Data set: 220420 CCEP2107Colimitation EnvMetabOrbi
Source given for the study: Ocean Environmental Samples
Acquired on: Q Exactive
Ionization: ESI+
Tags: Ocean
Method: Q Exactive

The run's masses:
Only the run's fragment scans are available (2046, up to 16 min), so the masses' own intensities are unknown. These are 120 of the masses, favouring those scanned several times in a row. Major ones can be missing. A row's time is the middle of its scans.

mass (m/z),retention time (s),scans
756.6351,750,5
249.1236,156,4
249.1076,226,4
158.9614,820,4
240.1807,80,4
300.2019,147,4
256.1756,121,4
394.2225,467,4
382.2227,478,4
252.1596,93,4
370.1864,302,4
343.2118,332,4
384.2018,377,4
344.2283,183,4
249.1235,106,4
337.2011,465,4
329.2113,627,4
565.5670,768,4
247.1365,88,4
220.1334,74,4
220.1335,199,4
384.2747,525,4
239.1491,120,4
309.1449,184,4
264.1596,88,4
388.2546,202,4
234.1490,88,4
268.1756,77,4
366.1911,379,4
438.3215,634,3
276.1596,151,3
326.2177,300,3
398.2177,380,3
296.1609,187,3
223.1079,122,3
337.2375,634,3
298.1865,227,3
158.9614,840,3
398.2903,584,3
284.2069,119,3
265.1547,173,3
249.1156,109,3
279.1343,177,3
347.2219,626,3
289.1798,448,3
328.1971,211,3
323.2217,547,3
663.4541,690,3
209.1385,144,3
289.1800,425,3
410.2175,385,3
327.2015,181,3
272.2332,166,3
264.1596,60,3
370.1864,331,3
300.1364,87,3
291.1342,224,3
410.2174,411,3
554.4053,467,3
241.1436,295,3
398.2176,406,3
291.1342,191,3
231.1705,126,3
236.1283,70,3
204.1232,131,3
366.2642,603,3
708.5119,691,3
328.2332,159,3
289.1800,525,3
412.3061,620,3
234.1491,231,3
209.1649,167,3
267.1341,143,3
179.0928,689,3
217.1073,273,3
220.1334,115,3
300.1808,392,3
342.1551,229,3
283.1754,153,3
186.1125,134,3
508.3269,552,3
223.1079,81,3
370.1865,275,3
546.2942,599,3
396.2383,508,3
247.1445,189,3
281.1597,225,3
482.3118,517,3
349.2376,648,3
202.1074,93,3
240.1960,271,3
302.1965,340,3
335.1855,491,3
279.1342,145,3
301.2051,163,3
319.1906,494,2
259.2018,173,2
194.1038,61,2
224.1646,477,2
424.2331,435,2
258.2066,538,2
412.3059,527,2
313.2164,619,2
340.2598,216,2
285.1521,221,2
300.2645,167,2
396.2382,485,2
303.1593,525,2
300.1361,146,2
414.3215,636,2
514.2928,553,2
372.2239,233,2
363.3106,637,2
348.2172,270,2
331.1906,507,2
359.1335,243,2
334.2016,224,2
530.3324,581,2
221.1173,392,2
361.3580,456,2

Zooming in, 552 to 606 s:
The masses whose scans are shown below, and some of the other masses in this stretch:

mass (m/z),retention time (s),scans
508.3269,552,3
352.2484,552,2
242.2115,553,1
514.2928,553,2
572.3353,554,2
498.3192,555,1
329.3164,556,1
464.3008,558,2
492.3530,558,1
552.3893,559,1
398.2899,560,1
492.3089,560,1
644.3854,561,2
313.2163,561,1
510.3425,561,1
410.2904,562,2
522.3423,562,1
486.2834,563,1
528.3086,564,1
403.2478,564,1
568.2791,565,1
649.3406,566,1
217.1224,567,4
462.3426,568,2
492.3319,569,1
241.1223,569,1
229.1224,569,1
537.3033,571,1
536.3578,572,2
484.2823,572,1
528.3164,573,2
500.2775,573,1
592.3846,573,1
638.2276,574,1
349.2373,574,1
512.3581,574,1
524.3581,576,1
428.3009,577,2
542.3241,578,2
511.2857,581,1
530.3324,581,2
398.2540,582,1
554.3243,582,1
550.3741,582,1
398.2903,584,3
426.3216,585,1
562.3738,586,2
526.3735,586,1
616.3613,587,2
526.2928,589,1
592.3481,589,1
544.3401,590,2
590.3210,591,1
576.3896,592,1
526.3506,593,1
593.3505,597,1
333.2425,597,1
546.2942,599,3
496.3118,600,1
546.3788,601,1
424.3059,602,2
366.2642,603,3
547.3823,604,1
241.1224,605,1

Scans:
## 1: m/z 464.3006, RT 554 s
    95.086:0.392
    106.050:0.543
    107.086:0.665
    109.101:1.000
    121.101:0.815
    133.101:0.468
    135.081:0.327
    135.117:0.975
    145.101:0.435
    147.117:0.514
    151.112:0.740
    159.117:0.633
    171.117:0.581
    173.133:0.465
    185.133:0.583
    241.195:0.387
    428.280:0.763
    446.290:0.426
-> Fragment formulas: 135.117 C10H15+, 109.101 C8H13+. The ion is C26H42NO6+.

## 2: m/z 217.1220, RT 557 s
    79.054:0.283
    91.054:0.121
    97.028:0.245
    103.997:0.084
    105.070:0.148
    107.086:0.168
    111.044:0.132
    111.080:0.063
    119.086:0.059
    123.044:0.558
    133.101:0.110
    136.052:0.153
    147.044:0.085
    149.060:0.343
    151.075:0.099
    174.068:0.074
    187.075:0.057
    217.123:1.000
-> Assigned ions: 149.060 C9H9O2+, 123.044 C7H7O2+. The ion is C14H17O2+.

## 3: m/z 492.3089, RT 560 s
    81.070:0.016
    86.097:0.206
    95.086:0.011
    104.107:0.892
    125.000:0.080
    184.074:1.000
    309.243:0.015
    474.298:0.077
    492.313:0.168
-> Assigned product ions: 184.074 C5H15NO4P+, 125.000 C2H6O4P+, 104.107 C5H14NO+, 86.097 C5H12N+. Level 3: LPC 16:2 | C24H46NO7P | [M+H]+.

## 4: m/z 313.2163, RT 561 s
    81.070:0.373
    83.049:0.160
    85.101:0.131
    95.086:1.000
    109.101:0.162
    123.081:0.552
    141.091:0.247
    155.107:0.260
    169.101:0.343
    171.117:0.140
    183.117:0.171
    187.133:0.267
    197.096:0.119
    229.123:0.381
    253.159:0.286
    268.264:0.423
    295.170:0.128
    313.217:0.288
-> Fragments: 229.123 C15H17O2+, 123.081 C8H11O+, 95.086 C7H11+. The ion is C21H29O2+.

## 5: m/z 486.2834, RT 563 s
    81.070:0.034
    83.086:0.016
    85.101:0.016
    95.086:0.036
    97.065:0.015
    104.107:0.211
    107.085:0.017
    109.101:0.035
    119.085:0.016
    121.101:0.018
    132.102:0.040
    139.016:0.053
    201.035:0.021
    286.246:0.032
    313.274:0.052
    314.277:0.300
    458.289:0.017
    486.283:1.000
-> Ion C26H41NNaO6+, likely [M+Na]+ of C26H41NO6; structure open. This ion alone may not settle the call.

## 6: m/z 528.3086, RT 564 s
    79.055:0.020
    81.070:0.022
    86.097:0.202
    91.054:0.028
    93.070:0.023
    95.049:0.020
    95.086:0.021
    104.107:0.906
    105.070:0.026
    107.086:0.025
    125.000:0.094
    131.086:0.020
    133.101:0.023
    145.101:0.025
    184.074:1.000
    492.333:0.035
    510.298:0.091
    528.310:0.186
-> Peaks explained: 184.074 C5H15NO4P+, 125.000 C2H6O4P+, 104.107 C5H14NO+, 86.097 C5H12N+. Fragments are those of a lysophosphatidylcholine. Mass fits LPC 19:5, C27H46NO7P, as [M+H]+.

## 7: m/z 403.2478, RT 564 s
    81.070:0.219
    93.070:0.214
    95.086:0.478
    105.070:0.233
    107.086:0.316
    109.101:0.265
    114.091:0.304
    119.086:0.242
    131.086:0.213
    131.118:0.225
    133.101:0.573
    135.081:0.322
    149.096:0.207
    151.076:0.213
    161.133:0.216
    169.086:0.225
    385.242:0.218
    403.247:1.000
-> Fragments: 135.081 C9H11O+, 109.101 C8H13+, 107.086 C8H11+, 95.086 C7H11+. The ion is C24H35O5+.

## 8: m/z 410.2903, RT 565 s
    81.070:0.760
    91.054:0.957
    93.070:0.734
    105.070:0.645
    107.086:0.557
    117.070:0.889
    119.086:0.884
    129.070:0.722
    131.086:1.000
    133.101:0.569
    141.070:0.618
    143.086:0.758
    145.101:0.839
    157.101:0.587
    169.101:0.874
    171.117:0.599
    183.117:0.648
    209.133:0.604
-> Peaks explained: 131.086 C10H11+, 119.086 C9H11+, 117.070 C9H9+, 91.054 C7H7+. The ion is C23H40NO5+.

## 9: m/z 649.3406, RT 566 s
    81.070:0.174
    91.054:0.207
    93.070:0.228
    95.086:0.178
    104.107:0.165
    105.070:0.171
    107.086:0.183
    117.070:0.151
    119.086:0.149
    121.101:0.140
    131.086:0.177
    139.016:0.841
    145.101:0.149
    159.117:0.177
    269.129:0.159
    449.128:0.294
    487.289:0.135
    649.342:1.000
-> Mass differences fit C6H10O5 to 487.289. Best ion formula, uncertain: C29H54NaO14+.

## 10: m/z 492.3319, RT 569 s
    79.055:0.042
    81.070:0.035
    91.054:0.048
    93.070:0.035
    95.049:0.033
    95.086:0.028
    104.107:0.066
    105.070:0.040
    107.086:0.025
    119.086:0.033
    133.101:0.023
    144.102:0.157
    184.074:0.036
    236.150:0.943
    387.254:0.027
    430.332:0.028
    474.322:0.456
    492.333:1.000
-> Peaks explained: 474.322 C28H44NO5+, 236.150 C10H22NO5+, 144.102 C7H14NO2+, 91.054 C7H7+. Level 3: LDGTS 18:5 | C28H45NO6 | [M+H]+. Double-bond position and branching are not determined.

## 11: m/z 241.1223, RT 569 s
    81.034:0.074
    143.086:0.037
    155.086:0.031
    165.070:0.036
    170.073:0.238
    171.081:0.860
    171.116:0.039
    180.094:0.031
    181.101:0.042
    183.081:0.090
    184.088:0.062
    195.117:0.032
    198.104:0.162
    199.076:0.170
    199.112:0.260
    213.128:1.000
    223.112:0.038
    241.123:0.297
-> Assigned product ions: 213.128 C15H17O+, 199.112 C14H15O+, 171.081 C12H11O+. The ion is C16H17O2+.

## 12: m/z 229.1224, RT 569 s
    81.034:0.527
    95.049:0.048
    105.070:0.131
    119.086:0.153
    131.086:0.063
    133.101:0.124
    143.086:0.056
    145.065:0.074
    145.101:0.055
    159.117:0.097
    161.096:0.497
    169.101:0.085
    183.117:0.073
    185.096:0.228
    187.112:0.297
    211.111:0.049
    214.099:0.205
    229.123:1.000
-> Fragments: 187.112 C13H15O+, 185.096 C13H13O+, 161.096 C11H13O+, 81.034 C5H5O+. The ion is C15H17O2+.

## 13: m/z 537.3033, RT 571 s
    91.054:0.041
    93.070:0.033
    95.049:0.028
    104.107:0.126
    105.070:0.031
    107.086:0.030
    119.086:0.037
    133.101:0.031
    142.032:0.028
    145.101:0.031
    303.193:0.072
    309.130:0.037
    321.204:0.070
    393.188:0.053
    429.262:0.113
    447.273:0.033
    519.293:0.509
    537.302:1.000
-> Assigned product ions: 519.293 C27H44NaO8+, 429.262 C24H38NaO5+, 303.193 C17H28NaO3+. Ion C27H46NaO9+, likely [M+Na]+ of C27H46O9; structure open.

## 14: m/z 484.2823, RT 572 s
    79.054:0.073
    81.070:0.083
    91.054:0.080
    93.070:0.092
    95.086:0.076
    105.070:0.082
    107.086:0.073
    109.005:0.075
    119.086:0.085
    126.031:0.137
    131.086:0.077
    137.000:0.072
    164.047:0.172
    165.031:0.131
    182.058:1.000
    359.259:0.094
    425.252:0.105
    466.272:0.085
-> Fragment formulas: 182.058 C5H13NO4P+, 165.031 C5H10O4P+, 164.047 C5H11NO3P+, 126.031 C2H9NO3P+. C25H43NO6P+ fits the precursor's mass; [M+H]+ of C25H42NO6P. Structure not assigned.

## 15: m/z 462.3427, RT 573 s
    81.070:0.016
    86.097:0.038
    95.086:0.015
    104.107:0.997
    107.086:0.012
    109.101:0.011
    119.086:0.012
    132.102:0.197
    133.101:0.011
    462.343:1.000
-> Fragments: 132.102 C6H14NO2+, 104.107 C5H14NO+. The ion is C24H48NO7+.

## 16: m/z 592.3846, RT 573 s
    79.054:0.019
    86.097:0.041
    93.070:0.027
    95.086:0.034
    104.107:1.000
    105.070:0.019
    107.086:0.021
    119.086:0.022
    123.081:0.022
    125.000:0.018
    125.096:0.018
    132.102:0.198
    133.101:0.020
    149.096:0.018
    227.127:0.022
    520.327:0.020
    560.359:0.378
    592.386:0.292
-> Mass differences fit CH4O to 560.359. Fragments with one fitting formula: 132.102 C6H14NO2+, 104.107 C5H14NO+. Possible markers: 104.107 (choline). Tentative formulas, best first: C33H54NO8+ 0.86.

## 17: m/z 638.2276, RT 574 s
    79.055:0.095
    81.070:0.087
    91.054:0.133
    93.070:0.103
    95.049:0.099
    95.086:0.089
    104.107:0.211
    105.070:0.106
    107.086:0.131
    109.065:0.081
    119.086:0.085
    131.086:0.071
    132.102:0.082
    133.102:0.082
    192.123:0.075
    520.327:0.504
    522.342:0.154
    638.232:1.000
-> Fragments with one fitting formula: 107.086 C8H11+, 105.070 C8H9+, 104.107 C5H14NO+, 93.070 C7H9+, 91.054 C7H7+. Possible markers: 104.107 (choline), 91.054 (benzyl or tropylium).

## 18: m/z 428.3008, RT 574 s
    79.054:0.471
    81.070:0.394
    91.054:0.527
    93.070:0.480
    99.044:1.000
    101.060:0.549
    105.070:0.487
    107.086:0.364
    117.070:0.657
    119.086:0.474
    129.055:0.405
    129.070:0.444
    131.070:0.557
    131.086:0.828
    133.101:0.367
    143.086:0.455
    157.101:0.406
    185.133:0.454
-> Assigned ions: 131.086 C10H11+, 131.070 C6H11O3+, 117.070 C9H9+, 99.044 C5H7O2+. The ion is C23H42NO6+.

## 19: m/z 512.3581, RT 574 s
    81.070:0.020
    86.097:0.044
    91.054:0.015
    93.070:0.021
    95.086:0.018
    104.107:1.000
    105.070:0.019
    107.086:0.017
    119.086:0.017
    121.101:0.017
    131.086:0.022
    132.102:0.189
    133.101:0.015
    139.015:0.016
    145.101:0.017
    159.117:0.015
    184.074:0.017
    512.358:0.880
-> Fragments: 132.102 C6H14NO2+, 104.107 C5H14NO+, 86.097 C5H12N+. Likely LDGCC 18:3, CCC=CCC=CCC=CCCCCCCCC(=O)OCC(O)COC(OCC[N+](C)(C)C)C(=O)[O-] or a close isomer (C28H49NO7, [M+H]+). Class: Fatty Acyls.

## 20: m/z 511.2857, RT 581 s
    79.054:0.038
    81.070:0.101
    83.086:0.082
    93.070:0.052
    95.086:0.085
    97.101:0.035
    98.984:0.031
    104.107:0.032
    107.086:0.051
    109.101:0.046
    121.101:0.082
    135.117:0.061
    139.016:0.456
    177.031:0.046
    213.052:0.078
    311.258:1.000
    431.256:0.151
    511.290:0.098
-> Fragments with one fitting formula: 135.117 C10H15+, 95.086 C7H11+, 93.070 C7H9+, 83.086 C6H11+, 81.070 C6H9+.

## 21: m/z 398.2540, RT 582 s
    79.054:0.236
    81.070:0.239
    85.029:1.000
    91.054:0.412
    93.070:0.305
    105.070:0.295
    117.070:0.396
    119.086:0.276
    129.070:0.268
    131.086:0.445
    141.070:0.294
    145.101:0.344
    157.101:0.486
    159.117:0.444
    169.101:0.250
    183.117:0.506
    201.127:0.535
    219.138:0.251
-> Fragments: 201.127 C14H17O+, 183.117 C14H15+, 157.101 C12H13+, 85.029 C4H5O2+. The ion is C21H36NO6+.

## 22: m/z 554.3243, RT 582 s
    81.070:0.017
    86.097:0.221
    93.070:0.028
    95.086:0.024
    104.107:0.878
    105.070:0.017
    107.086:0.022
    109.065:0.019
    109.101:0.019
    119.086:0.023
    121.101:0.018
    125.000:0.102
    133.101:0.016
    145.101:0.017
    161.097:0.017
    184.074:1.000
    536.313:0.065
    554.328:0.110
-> Fragment formulas: 184.074 C5H15NO4P+, 104.107 C5H14NO+, 86.097 C5H12N+. Fragments are those of a lysophosphatidylcholine. Mass fits LPC 21:6, C29H48NO7P, as [M+H]+.

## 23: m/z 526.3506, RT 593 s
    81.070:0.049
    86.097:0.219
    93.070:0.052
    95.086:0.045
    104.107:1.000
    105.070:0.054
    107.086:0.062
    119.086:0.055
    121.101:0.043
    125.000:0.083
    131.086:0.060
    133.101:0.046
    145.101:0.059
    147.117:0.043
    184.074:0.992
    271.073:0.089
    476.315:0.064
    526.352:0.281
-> Assigned ions: 184.074 C5H15NO4P+, 104.107 C5H14NO+, 86.097 C5H12N+. A weak lead: LPC 17:0;O, C25H52NO8P, [M+H]+.

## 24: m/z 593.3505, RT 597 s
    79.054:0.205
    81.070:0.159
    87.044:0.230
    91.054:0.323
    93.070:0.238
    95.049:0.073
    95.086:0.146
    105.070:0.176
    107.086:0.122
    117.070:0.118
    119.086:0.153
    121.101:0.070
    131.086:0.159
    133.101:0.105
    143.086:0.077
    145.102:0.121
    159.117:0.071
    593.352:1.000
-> Fragments with one fitting formula: 105.070 C8H9+, 93.070 C7H9+, 91.054 C7H7+, 87.044 C4H7O2+, 79.054 C6H7+. Possible markers: 91.054 (benzyl or tropylium). Tentative formulas, best first: C33H53O7S+ 0.09.

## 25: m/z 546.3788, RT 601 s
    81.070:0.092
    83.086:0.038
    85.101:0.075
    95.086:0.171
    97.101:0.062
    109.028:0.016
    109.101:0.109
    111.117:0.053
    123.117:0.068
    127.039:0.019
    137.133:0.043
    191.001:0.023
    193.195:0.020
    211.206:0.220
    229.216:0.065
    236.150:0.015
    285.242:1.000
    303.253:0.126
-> Best ion formula, uncertain: C32H52NO6+. A better scan would help confirm this.

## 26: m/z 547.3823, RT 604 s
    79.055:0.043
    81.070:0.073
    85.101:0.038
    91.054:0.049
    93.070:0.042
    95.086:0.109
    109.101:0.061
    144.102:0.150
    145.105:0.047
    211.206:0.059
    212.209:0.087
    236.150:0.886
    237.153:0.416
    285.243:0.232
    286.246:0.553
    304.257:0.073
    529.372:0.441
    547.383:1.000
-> Mass differences fit H2O to 529.372. Best ion formula, uncertain: C32H52NO6+. The selected precursor is its M+1 isotope peak.

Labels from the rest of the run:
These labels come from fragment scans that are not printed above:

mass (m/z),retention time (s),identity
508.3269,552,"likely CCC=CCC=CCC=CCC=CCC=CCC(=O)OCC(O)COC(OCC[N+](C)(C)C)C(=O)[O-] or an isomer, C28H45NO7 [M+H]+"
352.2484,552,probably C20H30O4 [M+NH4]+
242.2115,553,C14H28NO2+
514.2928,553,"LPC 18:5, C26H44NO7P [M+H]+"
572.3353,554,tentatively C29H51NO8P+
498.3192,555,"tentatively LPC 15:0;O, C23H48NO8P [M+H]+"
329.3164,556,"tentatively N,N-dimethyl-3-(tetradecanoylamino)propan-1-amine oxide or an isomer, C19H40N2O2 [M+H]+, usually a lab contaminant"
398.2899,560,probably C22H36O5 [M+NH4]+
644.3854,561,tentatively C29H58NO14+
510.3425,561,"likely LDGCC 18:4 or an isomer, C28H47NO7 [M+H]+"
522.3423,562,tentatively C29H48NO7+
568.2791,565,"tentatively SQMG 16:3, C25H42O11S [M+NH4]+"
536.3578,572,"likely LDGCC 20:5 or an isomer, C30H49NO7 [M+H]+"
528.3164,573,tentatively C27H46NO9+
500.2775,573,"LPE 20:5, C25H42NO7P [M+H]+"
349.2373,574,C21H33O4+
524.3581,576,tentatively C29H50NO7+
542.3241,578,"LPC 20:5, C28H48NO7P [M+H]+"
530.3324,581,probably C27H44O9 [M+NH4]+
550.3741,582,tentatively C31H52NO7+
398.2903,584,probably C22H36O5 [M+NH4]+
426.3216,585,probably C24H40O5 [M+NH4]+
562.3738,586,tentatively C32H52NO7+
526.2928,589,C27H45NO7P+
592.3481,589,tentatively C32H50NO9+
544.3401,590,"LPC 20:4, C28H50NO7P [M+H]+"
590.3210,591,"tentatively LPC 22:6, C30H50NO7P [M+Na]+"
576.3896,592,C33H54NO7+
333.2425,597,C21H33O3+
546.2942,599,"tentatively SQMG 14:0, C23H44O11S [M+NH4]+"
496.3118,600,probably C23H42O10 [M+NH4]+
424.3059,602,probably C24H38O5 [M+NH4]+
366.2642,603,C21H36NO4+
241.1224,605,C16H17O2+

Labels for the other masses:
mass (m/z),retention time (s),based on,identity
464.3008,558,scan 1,C26H42NO6+
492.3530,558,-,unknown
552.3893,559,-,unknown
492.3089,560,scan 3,"LPC 16:2, C24H46NO7P [M+H]+"
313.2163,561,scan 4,C21H29O2+
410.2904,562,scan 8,C23H40NO5+
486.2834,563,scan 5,probably C26H41NO6 [M+Na]+
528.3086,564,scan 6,"LPC 19:5, C27H46NO7P [M+H]+"
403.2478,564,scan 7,C24H35O5+
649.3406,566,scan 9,tentatively C29H54NaO14+
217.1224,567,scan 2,C14H17O2+
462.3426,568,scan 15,C24H48NO7+
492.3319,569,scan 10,"LDGTS 18:5, C28H45NO6 [M+H]+"
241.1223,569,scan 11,C16H17O2+
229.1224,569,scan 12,C15H17O2+
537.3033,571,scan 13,probably C27H46O9 [M+Na]+
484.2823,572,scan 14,probably C25H42NO6P [M+H]+
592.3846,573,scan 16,unknown
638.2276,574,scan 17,unknown
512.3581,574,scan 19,"likely LDGCC 18:3 or an isomer, C28H49NO7 [M+H]+"
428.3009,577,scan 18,C23H42NO6+
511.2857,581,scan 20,unknown
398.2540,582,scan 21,C21H36NO6+
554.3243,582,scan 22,"LPC 21:6, C29H48NO7P [M+H]+"
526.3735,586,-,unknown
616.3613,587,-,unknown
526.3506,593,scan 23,"tentatively LPC 17:0;O, C25H52NO8P [M+H]+"
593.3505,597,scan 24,unknown
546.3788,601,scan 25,tentatively C32H52NO6+
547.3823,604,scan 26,perhaps an isotope peak of C32H52NO6+